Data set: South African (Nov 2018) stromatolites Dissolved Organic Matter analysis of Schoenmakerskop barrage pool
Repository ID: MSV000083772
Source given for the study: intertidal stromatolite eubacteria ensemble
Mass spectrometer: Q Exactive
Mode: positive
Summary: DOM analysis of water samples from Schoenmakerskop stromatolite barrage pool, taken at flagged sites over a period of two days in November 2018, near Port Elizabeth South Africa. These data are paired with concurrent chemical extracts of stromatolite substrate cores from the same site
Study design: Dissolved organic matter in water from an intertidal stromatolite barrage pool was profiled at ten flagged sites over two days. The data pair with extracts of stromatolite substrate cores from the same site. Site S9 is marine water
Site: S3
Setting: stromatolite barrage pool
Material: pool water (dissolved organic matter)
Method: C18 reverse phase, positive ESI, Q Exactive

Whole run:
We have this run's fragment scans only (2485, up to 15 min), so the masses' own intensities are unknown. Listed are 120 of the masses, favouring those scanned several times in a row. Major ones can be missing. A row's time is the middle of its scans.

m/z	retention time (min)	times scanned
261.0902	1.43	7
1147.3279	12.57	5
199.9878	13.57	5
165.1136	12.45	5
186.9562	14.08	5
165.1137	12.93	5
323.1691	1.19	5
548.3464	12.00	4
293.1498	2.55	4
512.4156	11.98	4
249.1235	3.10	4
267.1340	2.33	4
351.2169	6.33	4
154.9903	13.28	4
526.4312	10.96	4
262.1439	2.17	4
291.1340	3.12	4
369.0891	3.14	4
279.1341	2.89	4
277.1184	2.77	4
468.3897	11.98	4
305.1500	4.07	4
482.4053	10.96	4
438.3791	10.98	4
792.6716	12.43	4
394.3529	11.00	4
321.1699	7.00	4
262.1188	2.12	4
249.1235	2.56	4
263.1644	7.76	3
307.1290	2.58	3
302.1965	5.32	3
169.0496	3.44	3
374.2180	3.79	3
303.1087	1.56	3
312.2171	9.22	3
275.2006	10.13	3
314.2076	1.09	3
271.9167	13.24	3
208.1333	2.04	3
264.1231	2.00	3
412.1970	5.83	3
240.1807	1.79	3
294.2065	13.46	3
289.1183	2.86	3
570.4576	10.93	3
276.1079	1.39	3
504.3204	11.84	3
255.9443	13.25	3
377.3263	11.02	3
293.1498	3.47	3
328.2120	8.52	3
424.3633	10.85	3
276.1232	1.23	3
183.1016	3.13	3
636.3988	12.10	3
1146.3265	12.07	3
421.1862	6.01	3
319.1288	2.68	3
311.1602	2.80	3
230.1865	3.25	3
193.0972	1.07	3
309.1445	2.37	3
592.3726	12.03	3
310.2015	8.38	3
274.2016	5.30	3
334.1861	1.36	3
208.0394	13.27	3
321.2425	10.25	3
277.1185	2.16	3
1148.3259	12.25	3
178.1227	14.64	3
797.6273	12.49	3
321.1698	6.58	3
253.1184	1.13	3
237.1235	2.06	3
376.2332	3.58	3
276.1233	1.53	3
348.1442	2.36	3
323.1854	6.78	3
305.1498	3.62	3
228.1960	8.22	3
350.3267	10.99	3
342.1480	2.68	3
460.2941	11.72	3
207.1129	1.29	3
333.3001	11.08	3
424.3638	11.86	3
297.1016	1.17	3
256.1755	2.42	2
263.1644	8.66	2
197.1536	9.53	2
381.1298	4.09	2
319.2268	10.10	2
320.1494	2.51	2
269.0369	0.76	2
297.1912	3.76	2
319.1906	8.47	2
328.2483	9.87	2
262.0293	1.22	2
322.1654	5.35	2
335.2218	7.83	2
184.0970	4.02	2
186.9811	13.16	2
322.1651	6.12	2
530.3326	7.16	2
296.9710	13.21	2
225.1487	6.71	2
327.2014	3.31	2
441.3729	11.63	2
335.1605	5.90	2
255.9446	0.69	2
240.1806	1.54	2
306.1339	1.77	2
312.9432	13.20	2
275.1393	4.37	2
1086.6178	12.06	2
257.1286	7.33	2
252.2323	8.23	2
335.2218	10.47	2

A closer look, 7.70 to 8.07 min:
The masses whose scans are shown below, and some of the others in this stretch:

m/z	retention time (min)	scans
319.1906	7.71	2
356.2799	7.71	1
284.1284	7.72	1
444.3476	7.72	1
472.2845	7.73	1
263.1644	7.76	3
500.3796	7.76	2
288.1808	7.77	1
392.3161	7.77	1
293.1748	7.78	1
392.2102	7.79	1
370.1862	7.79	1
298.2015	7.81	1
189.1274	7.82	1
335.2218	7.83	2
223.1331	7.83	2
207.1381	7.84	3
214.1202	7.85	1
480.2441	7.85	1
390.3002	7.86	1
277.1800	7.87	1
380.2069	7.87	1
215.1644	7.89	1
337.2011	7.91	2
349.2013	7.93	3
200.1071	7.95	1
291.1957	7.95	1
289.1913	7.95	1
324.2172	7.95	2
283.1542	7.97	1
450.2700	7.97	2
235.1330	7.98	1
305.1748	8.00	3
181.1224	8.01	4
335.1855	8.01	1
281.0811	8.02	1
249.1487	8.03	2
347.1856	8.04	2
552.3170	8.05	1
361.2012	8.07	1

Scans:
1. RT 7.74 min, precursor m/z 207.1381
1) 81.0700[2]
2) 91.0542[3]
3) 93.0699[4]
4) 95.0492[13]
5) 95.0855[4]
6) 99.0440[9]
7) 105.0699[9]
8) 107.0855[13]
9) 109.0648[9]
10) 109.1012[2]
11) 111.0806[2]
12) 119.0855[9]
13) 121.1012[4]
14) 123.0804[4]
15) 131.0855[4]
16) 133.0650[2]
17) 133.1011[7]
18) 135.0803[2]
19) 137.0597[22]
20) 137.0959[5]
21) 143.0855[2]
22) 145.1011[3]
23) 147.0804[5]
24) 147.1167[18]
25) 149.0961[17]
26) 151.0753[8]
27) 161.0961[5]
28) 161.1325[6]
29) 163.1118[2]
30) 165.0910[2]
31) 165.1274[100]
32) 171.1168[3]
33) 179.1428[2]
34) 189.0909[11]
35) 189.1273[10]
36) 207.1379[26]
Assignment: The ion is C13H19O2+. May be an in-source fragment.
Annotated peaks: m/z 207.1379 precursor; m/z 189.1273 C13H17O+ loss of H2O; m/z 165.1274 C11H17O+ loss of C2H2O; m/z 161.1325 C12H17+ loss of CH2O2; m/z 161.0961 C11H13O+ loss of C2H6O; m/z 151.0753 C9H11O2+ loss of C4H8; m/z 149.0961 C10H13O+ loss of C3H6O; m/z 147.1167 C11H15+ loss of C2H4O2; m/z 147.0804 C10H11O+ loss of C3H8O; m/z 137.0959 C9H13O+ loss of C4H6O; m/z 137.0597 C8H9O2+ loss of C5H10; m/z 131.0855 C10H11+ loss of C3H8O2; m/z 119.0855 C9H11+ loss of C4H8O2; m/z 109.0648 C7H9O+ loss of C6H10O; m/z 107.0855 C8H11+; m/z 105.0699 C8H9+; m/z 99.0440 C5H7O2+; m/z 95.0855 C7H11+; m/z 95.0492 C6H7O+

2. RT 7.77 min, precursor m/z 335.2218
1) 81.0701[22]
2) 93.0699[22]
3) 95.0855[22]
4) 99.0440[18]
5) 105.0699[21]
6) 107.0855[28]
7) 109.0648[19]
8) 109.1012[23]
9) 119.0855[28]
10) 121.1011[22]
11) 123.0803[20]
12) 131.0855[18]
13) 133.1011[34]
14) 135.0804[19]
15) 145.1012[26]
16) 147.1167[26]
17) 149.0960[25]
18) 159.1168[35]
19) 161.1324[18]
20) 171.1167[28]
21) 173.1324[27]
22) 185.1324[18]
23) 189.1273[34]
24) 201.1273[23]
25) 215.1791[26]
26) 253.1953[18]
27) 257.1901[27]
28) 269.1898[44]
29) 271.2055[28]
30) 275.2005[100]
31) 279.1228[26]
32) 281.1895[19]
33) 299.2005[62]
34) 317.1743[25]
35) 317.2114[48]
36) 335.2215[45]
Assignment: The ion is C20H31O4+.
Annotated peaks: m/z 335.2215 precursor; m/z 317.2114 C20H29O3+ loss of H2O; m/z 299.2005 C20H27O2+ loss of 2 H2O; m/z 281.1895 C20H25O+ loss of 3 H2O; m/z 275.2005 C18H27O2+ loss of C2H4O2; m/z 271.2055 C19H27O+ loss of CH2O2 + H2O; m/z 269.1898 C19H25O+; m/z 257.1901 C18H25O+ loss of C2H6O3; m/z 253.1953 C19H25+; m/z 215.1791 C16H23+; m/z 201.1273 C14H17O+; m/z 189.1273 C13H17O+; m/z 185.1324 C14H17+; m/z 173.1324 C13H17+; m/z 171.1167 C13H15+; m/z 161.1324 C12H17+; m/z 159.1168 C12H15+; m/z 149.0960 C10H13O+; m/z 147.1167 C11H15+; m/z 145.1012 C11H13+; m/z 135.0804 C9H11O+; m/z 131.0855 C10H11+; m/z 119.0855 C9H11+; m/z 109.1012 C8H13+; m/z 109.0648 C7H9O+; m/z 107.0855 C8H11+; m/z 105.0699 C8H9+; m/z 99.0440 C5H7O2+; m/z 95.0855 C7H11+; m/z 93.0699 C7H9+; m/z 81.0701 C6H9+

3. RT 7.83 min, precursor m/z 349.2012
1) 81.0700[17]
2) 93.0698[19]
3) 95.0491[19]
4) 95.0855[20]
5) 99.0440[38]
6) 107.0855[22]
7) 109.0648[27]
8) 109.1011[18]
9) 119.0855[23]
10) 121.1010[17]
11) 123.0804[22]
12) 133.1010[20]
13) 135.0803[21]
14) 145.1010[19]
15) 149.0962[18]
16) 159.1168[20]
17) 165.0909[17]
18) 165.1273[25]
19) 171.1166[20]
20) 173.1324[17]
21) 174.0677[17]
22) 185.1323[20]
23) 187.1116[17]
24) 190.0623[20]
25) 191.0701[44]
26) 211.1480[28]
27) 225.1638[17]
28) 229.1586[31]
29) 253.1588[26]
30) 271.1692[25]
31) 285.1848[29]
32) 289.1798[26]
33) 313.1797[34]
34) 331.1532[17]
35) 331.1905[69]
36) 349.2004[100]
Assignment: The ion is C20H29O5+.
Annotated peaks: m/z 349.2004 precursor; m/z 331.1905 C20H27O4+ loss of H2O; m/z 313.1797 C20H25O3+ loss of 2 H2O; m/z 289.1798 C18H25O3+ loss of C2H4O2; m/z 285.1848 C19H25O2+ loss of CH2O2 + H2O; m/z 271.1692 C18H23O2+ loss of C2H6O3; m/z 253.1588 C18H21O+; m/z 229.1586 C16H21O+; m/z 225.1638 C17H21+; m/z 211.1480 C16H19+; m/z 191.0701 C11H11O3+; m/z 190.0623 C11H10O3+•; m/z 187.1116 C13H15O+; m/z 185.1323 C14H17+; m/z 174.0677 C11H10O2+•; m/z 173.1324 C13H17+; m/z 171.1166 C13H15+; m/z 165.1273 C11H17O+; m/z 165.0909 C10H13O2+; m/z 159.1168 C12H15+; m/z 149.0962 C10H13O+; m/z 145.1010 C11H13+; m/z 135.0803 C9H11O+; m/z 119.0855 C9H11+; m/z 109.1011 C8H13+; m/z 109.0648 C7H9O+; m/z 107.0855 C8H11+; m/z 99.0440 C5H7O2+; m/z 95.0855 C7H11+; m/z 95.0491 C6H7O+; m/z 93.0698 C7H9+; m/z 81.0700 C6H9+

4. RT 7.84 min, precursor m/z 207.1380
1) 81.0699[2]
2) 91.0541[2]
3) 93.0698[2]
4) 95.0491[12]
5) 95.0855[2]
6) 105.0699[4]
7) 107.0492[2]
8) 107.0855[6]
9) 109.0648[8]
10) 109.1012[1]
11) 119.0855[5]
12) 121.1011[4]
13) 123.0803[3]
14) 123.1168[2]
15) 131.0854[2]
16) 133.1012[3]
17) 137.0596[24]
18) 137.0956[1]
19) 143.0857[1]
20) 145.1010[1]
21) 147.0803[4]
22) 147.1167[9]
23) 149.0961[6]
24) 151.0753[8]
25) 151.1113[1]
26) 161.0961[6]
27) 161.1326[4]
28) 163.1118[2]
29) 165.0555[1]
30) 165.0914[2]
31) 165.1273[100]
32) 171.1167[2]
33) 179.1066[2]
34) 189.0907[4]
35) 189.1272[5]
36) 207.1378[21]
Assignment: The ion is C13H19O2+. May be an in-source fragment.
Annotated peaks: m/z 207.1378 precursor; m/z 189.1272 C13H17O+ loss of H2O; m/z 165.1273 C11H17O+ loss of C2H2O; m/z 161.1326 C12H17+ loss of CH2O2; m/z 161.0961 C11H13O+ loss of C2H6O; m/z 151.0753 C9H11O2+ loss of C4H8; m/z 149.0961 C10H13O+ loss of C3H6O; m/z 147.1167 C11H15+ loss of C2H4O2; m/z 137.0596 C8H9O2+ loss of C5H10; m/z 119.0855 C9H11+ loss of C4H8O2; m/z 109.0648 C7H9O+ loss of C6H10O; m/z 107.0855 C8H11+; m/z 105.0699 C8H9+; m/z 95.0491 C6H7O+

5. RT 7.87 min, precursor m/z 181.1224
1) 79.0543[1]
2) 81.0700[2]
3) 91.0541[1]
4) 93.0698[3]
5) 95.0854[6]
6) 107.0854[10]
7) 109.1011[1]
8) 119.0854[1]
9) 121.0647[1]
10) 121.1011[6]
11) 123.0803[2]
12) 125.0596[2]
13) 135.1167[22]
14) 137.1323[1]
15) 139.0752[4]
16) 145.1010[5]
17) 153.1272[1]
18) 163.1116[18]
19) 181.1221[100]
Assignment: [M+H]+, C11H16O2, CC1(C)CCCC2(C)OC(=O)C=C12, Dihydroactinidiolide [level 2]. Class: Organoheterocyclic compounds / Benzofurans.
Annotated peaks: m/z 181.1221 precursor; m/z 163.1116 C11H15O+ loss of H2O; m/z 153.1272 C10H17O+ loss of CO; m/z 145.1010 C11H13+ loss of 2 H2O; m/z 139.0752 C8H11O2+ loss of C3H6; m/z 137.1323 C10H17+ loss of CO2; m/z 135.1167 C10H15+ loss of CH2O2; m/z 125.0596 C7H9O2+ loss of C4H8; m/z 119.0854 C9H11+ loss of C2H6O2; m/z 109.1011 C8H13+ loss of C3H4O2; m/z 107.0854 C8H11+ loss of C3H6O2; m/z 95.0854 C7H11+ loss of C4H6O2; m/z 93.0698 C7H9+ loss of C4H8O2; m/z 81.0700 C6H9+

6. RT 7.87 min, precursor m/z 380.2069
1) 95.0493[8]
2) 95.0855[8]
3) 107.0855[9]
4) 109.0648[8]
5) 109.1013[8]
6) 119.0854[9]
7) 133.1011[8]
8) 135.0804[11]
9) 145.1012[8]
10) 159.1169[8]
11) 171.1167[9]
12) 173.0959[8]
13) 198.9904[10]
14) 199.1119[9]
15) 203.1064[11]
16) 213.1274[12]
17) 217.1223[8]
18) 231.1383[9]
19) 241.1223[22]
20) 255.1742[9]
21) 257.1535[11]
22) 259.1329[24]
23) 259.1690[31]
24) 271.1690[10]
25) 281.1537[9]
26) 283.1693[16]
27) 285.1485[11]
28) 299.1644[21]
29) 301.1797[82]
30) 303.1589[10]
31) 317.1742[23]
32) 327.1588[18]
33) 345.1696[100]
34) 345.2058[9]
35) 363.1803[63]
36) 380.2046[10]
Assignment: C20H30NO6+; most likely C20H26O6 as [M+NH4]+. No structure assigned.
Annotated peaks: m/z 380.2046 precursor; m/z 363.1803 C20H27O6+ loss of NH3; m/z 345.1696 C20H25O5+ loss of H2O + NH3; m/z 327.1588 C20H23O4+ loss of 2 H2O + NH3; m/z 317.1742 C19H25O4+ loss of CH5NO2; m/z 303.1589 C18H23O4+ loss of C2H7NO2; m/z 301.1797 C19H25O3+ loss of CH5NO3; m/z 299.1644 C19H23O3+; m/z 285.1485 C18H21O3+; m/z 283.1693 C19H23O2+; m/z 281.1537 C19H21O2+; m/z 271.1690 C18H23O2+; m/z 259.1690 C17H23O2+; m/z 259.1329 C16H19O3+; m/z 257.1535 C17H21O2+; m/z 255.1742 C18H23O+; m/z 231.1383 C15H19O2+; m/z 217.1223 C14H17O2+; m/z 213.1274 C15H17O+; m/z 203.1064 C13H15O2+; m/z 199.1119 C14H15O+; m/z 173.0959 C12H13O+; m/z 171.1167 C13H15+; m/z 159.1169 C12H15+; m/z 145.1012 C11H13+; m/z 135.0804 C9H11O+; m/z 119.0854 C9H11+; m/z 109.1013 C8H13+; m/z 109.0648 C7H9O+; m/z 107.0855 C8H11+; m/z 95.0855 C7H11+; m/z 95.0493 C6H7O+

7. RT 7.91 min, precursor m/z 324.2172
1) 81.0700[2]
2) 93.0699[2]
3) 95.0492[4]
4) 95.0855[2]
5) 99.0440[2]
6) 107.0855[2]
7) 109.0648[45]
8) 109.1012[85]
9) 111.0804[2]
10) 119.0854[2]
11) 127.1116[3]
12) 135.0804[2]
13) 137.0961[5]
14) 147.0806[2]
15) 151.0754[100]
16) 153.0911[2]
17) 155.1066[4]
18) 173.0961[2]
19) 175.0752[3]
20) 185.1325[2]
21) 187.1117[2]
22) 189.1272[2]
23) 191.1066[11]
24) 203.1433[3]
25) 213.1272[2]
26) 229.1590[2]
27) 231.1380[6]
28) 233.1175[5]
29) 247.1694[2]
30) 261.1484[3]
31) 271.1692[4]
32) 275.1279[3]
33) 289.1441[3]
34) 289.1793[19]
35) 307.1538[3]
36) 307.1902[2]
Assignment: The ion is C18H30NO4+.
Annotated peaks: m/z 289.1793 C18H25O3+ loss of H2O + NH3; m/z 231.1380 C15H19O2+; m/z 191.1066 C12H15O2+; m/z 151.0754 C9H11O2+; m/z 137.0961 C9H13O+; m/z 109.1012 C8H13+; m/z 109.0648 C7H9O+; m/z 95.0492 C6H7O+

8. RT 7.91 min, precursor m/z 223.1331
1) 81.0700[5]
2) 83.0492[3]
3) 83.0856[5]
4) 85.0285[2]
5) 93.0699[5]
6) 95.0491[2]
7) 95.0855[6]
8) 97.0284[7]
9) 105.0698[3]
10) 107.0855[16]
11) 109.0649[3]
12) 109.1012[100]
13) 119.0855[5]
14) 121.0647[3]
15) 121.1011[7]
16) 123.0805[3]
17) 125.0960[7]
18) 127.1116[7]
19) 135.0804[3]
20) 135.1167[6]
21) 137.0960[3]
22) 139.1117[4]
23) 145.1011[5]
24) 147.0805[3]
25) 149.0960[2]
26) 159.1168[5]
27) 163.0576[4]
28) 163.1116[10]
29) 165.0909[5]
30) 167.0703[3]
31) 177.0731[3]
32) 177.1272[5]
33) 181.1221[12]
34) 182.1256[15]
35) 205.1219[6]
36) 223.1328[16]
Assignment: The ion is C13H19O3+.
Annotated peaks: m/z 223.1328 precursor; m/z 205.1219 C13H17O2+ loss of H2O; m/z 181.1221 C11H17O2+ loss of C2H2O; m/z 177.1272 C12H17O+ loss of CH2O2; m/z 165.0909 C10H13O2+ loss of C3H6O; m/z 163.1116 C11H15O+ loss of C2H4O2; m/z 159.1168 C12H15+ loss of CH2O2 + H2O; m/z 145.1011 C11H13+ loss of C2H6O3; m/z 135.1167 C10H15+ loss of C3H4O3; m/z 127.1116 C8H15O+ loss of C5H4O2; m/z 125.0960 C8H13O+ loss of C5H6O2; m/z 119.0855 C9H11+; m/z 109.1012 C8H13+; m/z 107.0855 C8H11+; m/z 97.0284 C5H5O2+; m/z 95.0855 C7H11+; m/z 93.0699 C7H9+; m/z 83.0856 C6H11+; m/z 81.0700 C6H9+

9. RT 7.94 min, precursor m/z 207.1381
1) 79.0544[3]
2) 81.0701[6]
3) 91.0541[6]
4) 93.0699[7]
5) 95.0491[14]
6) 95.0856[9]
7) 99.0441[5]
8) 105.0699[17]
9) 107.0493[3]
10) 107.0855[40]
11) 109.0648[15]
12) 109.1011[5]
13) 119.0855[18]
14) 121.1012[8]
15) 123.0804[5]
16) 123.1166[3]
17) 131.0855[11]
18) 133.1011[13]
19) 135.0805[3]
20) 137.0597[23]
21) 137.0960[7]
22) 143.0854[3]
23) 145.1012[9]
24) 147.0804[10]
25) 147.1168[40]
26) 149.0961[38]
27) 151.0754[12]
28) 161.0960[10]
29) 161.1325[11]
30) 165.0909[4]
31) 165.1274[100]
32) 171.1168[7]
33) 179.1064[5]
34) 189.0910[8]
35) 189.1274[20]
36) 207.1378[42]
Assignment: The ion is C13H19O2+.
Annotated peaks: m/z 207.1378 precursor; m/z 189.1274 C13H17O+ loss of H2O; m/z 179.1064 C11H15O2+ loss of C2H4; m/z 171.1168 C13H15+ loss of 2 H2O; m/z 165.1274 C11H17O+ loss of C2H2O; m/z 161.1325 C12H17+ loss of CH2O2; m/z 161.0960 C11H13O+ loss of C2H6O; m/z 151.0754 C9H11O2+ loss of C4H8; m/z 149.0961 C10H13O+ loss of C3H6O; m/z 147.1168 C11H15+ loss of C2H4O2; m/z 147.0804 C10H11O+ loss of C3H8O; m/z 145.1012 C11H13+ loss of C2H6O2; m/z 137.0960 C9H13O+ loss of C4H6O; m/z 137.0597 C8H9O2+ loss of C5H10; m/z 131.0855 C10H11+ loss of C3H8O2; m/z 119.0855 C9H11+ loss of C4H8O2; m/z 109.1011 C8H13+ loss of C5H6O2; m/z 109.0648 C7H9O+ loss of C6H10O; m/z 107.0855 C8H11+; m/z 105.0699 C8H9+; m/z 99.0441 C5H7O2+; m/z 95.0856 C7H11+; m/z 95.0491 C6H7O+; m/z 93.0699 C7H9+; m/z 91.0541 C7H7+; m/z 81.0701 C6H9+

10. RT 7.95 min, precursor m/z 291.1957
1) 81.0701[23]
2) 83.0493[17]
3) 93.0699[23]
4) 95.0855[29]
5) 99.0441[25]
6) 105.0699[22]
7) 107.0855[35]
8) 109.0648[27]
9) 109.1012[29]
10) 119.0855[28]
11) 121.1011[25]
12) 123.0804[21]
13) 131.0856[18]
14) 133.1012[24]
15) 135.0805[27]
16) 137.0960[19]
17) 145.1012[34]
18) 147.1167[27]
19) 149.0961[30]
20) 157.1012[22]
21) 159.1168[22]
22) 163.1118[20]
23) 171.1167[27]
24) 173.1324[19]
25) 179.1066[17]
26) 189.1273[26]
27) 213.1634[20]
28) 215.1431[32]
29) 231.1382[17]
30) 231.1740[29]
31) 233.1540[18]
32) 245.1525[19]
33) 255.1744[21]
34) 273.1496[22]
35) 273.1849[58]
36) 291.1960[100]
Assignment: Level 3: related to the [M+H]+ ion of nandrolone, CC12CCC3C4=C(CCC3C1CCC2O)CC(=O)CC4, with +O (+15.9949 Da). Ion C18H27O3+, neutral C18H26O3. The link is tentative.
Annotated peaks: m/z 291.1960 precursor; m/z 273.1849 C18H25O2+ loss of H2O; m/z 255.1744 C18H23O+ loss of 2 H2O; m/z 231.1740 C16H23O+ loss of C2H4O2; m/z 215.1431 C15H19O+ loss of C3H8O2; m/z 213.1634 C16H21+ loss of C2H6O3; m/z 179.1066 C11H15O2+; m/z 171.1167 C13H15+; m/z 163.1118 C11H15O+; m/z 159.1168 C12H15+; m/z 157.1012 C12H13+; m/z 149.0961 C10H13O+; m/z 147.1167 C11H15+; m/z 145.1012 C11H13+; m/z 137.0960 C9H13O+; m/z 135.0805 C9H11O+; m/z 131.0856 C10H11+; m/z 119.0855 C9H11+; m/z 109.1012 C8H13+; m/z 109.0648 C7H9O+; m/z 107.0855 C8H11+; m/z 105.0699 C8H9+; m/z 99.0441 C5H7O2+; m/z 95.0855 C7H11+; m/z 93.0699 C7H9+; m/z 83.0493 C5H7O+; m/z 81.0701 C6H9+

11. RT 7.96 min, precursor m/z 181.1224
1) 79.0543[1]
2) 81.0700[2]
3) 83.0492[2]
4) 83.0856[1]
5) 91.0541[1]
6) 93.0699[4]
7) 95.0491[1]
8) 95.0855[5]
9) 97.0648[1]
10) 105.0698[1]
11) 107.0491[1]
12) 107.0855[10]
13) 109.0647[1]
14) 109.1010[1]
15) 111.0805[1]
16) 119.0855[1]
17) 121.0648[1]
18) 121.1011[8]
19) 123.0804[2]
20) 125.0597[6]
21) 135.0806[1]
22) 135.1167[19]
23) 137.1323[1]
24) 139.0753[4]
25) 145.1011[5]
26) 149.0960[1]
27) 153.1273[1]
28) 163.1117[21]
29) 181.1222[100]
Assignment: Putatively Dihydroactinidiolide (C11H16O2, [M+H]+): CC1(C)CCCC2(C)OC(=O)C=C12. Compound class: Benzofurans.
Annotated peaks: m/z 181.1222 precursor; m/z 163.1117 C11H15O+ loss of H2O; m/z 153.1273 C10H17O+ loss of CO; m/z 145.1011 C11H13+ loss of 2 H2O; m/z 139.0753 C8H11O2+ loss of C3H6; m/z 137.1323 C10H17+ loss of CO2; m/z 135.1167 C10H15+ loss of CH2O2; m/z 125.0597 C7H9O2+ loss of C4H8; m/z 121.0648 C8H9O+ loss of C3H8O; m/z 119.0855 C9H11+ loss of C2H6O2; m/z 109.1010 C8H13+ loss of C3H4O2; m/z 107.0855 C8H11+ loss of C3H6O2; m/z 107.0491 C7H7O+ loss of C4H10O; m/z 105.0698 C8H9+ loss of C3H8O2; m/z 97.0648 C6H9O+ loss of C5H8O; m/z 95.0855 C7H11+ loss of C4H6O2; m/z 93.0699 C7H9+ loss of C4H8O2; m/z 91.0541 C7H7+ loss of C4H10O2; m/z 83.0856 C6H11+ loss of C5H6O2; m/z 81.0700 C6H9+; m/z 79.0543 C6H7+

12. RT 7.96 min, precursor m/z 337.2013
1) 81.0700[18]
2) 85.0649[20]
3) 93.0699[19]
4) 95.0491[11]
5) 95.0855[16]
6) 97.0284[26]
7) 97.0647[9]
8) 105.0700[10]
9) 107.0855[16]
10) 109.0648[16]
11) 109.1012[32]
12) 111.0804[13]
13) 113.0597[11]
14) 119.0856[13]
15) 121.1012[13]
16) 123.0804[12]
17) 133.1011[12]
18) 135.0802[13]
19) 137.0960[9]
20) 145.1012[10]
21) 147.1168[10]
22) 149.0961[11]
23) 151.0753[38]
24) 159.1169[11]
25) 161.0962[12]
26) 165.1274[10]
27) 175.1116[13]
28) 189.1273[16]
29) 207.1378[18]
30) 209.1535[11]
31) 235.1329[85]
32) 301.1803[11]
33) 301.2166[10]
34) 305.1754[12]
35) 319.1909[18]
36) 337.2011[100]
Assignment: The ion is C19H29O5+.
Annotated peaks: m/z 337.2011 precursor; m/z 319.1909 C19H27O4+ loss of H2O; m/z 305.1754 C18H25O4+ loss of CH4O; m/z 301.1803 C19H25O3+ loss of 2 H2O; m/z 235.1329 C14H19O3+; m/z 209.1535 C13H21O2+; m/z 207.1378 C13H19O2+; m/z 189.1273 C13H17O+; m/z 175.1116 C12H15O+; m/z 165.1274 C11H17O+; m/z 161.0962 C11H13O+; m/z 159.1169 C12H15+; m/z 151.0753 C9H11O2+; m/z 149.0961 C10H13O+; m/z 147.1168 C11H15+; m/z 145.1012 C11H13+; m/z 137.0960 C9H13O+; m/z 135.0802 C9H11O+; m/z 119.0856 C9H11+; m/z 113.0597 C6H9O2+; m/z 111.0804 C7H11O+; m/z 109.1012 C8H13+; m/z 109.0648 C7H9O+; m/z 107.0855 C8H11+; m/z 105.0700 C8H9+; m/z 97.0647 C6H9O+; m/z 97.0284 C5H5O2+; m/z 95.0855 C7H11+; m/z 95.0491 C6H7O+; m/z 93.0699 C7H9+; m/z 85.0649 C5H9O+; m/z 81.0700 C6H9+

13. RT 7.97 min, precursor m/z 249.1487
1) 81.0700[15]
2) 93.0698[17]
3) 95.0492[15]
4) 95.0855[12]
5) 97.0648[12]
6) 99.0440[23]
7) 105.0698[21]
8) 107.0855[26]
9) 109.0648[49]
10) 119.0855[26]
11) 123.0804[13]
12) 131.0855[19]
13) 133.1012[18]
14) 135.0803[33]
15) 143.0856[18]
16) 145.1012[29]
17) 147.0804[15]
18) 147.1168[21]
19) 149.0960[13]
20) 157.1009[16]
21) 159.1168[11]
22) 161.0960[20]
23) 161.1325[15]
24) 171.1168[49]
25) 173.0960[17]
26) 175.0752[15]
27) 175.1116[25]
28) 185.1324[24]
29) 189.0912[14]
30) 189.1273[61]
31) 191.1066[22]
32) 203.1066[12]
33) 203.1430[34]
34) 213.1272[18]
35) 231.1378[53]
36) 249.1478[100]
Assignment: The ion is C15H21O3+.
Annotated peaks: m/z 249.1478 precursor; m/z 231.1378 C15H19O2+ loss of H2O; m/z 213.1272 C15H17O+ loss of 2 H2O; m/z 203.1430 C14H19O+ loss of CH2O2; m/z 203.1066 C13H15O2+ loss of C2H6O; m/z 191.1066 C12H15O2+ loss of C3H6O; m/z 189.1273 C13H17O+ loss of C2H4O2; m/z 189.0912 C12H13O2+ loss of C3H8O; m/z 185.1324 C14H17+ loss of CH2O2 + H2O; m/z 175.1116 C12H15O+ loss of C3H6O2; m/z 175.0752 C11H11O2+ loss of C4H10O; m/z 173.0960 C12H13O+ loss of C3H8O2; m/z 171.1168 C13H15+ loss of C2H6O3; m/z 161.1325 C12H17+ loss of C3H4O3; m/z 161.0960 C11H13O+ loss of C4H8O2; m/z 159.1168 C12H15+ loss of C3H6O3; m/z 157.1009 C12H13+ loss of C3H8O3; m/z 149.0960 C10H13O+; m/z 147.1168 C11H15+; m/z 147.0804 C10H11O+; m/z 145.1012 C11H13+; m/z 143.0856 C11H11+; m/z 135.0803 C9H11O+; m/z 131.0855 C10H11+; m/z 119.0855 C9H11+; m/z 109.0648 C7H9O+; m/z 107.0855 C8H11+; m/z 105.0698 C8H9+; m/z 99.0440 C5H7O2+; m/z 97.0648 C6H9O+; m/z 95.0855 C7H11+; m/z 95.0492 C6H7O+; m/z 93.0698 C7H9+; m/z 81.0700 C6H9+

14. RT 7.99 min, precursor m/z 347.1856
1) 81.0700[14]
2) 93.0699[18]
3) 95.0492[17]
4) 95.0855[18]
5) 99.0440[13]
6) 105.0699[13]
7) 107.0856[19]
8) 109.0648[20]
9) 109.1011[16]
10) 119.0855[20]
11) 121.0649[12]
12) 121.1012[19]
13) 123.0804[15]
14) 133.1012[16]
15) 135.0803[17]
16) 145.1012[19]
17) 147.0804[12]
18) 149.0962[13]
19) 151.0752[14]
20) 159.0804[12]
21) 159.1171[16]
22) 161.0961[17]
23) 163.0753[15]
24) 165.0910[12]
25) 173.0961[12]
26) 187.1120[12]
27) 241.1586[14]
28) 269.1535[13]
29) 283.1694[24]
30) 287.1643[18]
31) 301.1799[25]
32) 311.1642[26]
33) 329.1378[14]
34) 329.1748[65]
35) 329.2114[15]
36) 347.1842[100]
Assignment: The ion is C20H27O5+.
Annotated peaks: m/z 347.1842 precursor; m/z 329.1748 C20H25O4+ loss of H2O; m/z 311.1642 C20H23O3+ loss of 2 H2O; m/z 301.1799 C19H25O3+ loss of CH2O2; m/z 287.1643 C18H23O3+ loss of C2H4O2; m/z 283.1694 C19H23O2+ loss of CH2O2 + H2O; m/z 269.1535 C18H21O2+ loss of C2H6O3; m/z 241.1586 C17H21O+; m/z 187.1120 C13H15O+; m/z 173.0961 C12H13O+; m/z 165.0910 C10H13O2+; m/z 163.0753 C10H11O2+; m/z 161.0961 C11H13O+; m/z 159.1171 C12H15+; m/z 159.0804 C11H11O+; m/z 151.0752 C9H11O2+; m/z 149.0962 C10H13O+; m/z 147.0804 C10H11O+; m/z 145.1012 C11H13+; m/z 135.0803 C9H11O+; m/z 121.0649 C8H9O+; m/z 119.0855 C9H11+; m/z 109.1011 C8H13+; m/z 109.0648 C7H9O+; m/z 107.0856 C8H11+; m/z 105.0699 C8H9+; m/z 99.0440 C5H7O2+; m/z 95.0855 C7H11+; m/z 95.0492 C6H7O+; m/z 93.0699 C7H9+; m/z 81.0700 C6H9+

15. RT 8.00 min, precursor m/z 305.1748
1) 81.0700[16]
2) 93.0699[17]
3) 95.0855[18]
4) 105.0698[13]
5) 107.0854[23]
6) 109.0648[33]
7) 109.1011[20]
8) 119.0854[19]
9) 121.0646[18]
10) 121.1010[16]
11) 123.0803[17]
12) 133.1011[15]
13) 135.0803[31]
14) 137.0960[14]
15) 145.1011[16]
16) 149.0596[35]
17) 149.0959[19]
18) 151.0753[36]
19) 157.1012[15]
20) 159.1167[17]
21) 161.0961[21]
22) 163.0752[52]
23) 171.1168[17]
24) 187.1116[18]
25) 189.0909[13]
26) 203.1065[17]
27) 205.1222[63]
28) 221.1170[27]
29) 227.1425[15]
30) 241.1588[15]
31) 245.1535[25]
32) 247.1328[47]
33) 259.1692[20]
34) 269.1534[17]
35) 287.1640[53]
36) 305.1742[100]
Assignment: The ion is C18H25O4+.
Annotated peaks: m/z 305.1742 precursor; m/z 287.1640 C18H23O3+ loss of H2O; m/z 269.1534 C18H21O2+ loss of 2 H2O; m/z 259.1692 C17H23O2+ loss of CH2O2; m/z 247.1328 C15H19O3+ loss of C3H6O; m/z 245.1535 C16H21O2+ loss of C2H4O2; m/z 241.1588 C17H21O+ loss of CH2O2 + H2O; m/z 227.1425 C16H19O+ loss of C2H6O3; m/z 221.1170 C13H17O3+ loss of C5H8O; m/z 205.1222 C13H17O2+; m/z 203.1065 C13H15O2+; m/z 189.0909 C12H13O2+; m/z 187.1116 C13H15O+; m/z 171.1168 C13H15+; m/z 163.0752 C10H11O2+; m/z 161.0961 C11H13O+; m/z 159.1167 C12H15+; m/z 157.1012 C12H13+; m/z 151.0753 C9H11O2+; m/z 149.0959 C10H13O+; m/z 149.0596 C9H9O2+; m/z 145.1011 C11H13+; m/z 137.0960 C9H13O+; m/z 135.0803 C9H11O+; m/z 121.0646 C8H9O+; m/z 119.0854 C9H11+; m/z 109.1011 C8H13+; m/z 109.0648 C7H9O+; m/z 107.0854 C8H11+; m/z 105.0698 C8H9+; m/z 95.0855 C7H11+; m/z 93.0699 C7H9+; m/z 81.0700 C6H9+

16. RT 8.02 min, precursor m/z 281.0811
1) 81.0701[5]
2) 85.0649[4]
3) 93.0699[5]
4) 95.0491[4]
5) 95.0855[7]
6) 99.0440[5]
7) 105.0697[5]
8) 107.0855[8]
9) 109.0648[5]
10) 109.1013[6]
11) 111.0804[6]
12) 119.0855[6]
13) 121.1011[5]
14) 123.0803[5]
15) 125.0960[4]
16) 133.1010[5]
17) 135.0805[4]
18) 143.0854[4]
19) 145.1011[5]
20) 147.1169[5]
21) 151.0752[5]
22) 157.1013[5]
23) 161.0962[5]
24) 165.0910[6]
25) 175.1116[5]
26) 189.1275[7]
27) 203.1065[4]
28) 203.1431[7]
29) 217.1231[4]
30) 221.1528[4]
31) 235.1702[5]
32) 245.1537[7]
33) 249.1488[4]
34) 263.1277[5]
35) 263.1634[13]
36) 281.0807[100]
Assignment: Ion formula probably C17H13O4+. This spectrum alone may not be enough to confirm it.

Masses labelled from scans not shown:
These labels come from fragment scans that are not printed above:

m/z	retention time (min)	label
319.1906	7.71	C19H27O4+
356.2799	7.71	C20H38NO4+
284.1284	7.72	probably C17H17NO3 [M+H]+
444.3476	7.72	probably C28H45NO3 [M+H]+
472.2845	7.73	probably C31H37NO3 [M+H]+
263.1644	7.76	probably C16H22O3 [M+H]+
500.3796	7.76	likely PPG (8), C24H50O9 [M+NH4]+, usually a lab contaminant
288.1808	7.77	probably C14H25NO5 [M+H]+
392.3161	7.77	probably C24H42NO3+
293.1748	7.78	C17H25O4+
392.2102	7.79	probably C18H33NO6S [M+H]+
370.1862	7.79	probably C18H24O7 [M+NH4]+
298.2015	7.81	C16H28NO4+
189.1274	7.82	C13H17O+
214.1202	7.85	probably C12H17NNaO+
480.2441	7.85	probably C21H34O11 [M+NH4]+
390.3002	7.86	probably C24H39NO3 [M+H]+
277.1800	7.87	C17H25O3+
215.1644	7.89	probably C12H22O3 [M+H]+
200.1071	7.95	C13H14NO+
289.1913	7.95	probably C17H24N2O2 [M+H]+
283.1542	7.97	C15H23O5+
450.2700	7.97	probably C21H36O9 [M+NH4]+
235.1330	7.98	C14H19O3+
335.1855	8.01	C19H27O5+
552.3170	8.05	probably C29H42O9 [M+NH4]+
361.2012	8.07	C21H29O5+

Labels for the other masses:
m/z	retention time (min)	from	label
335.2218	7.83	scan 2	C20H31O4+
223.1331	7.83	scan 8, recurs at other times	C13H19O3+ (perhaps background, or a peak's tail)
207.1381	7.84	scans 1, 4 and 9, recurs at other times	C13H19O2+ (perhaps background, or a peak's tail)
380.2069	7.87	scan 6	probably C20H26O6 [M+NH4]+
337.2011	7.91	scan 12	C19H29O5+
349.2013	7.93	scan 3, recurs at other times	C20H29O5+ (perhaps background, or a peak's tail)
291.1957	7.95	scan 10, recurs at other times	probably C18H26O3 [M+H]+ (perhaps background, or a peak's tail)
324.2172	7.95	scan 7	C18H30NO4+
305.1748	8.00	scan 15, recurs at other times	C18H25O4+ (perhaps background, or a peak's tail)
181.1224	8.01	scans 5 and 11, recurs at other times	putatively Dihydroactinidiolide, C11H16O2 [M+H]+ (perhaps background, or a peak's tail)
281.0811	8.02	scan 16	tentatively C17H13O4+
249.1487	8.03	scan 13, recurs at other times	C15H21O3+ (perhaps background, or a peak's tail)
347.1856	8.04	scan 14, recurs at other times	C20H27O5+ (perhaps background, or a peak's tail)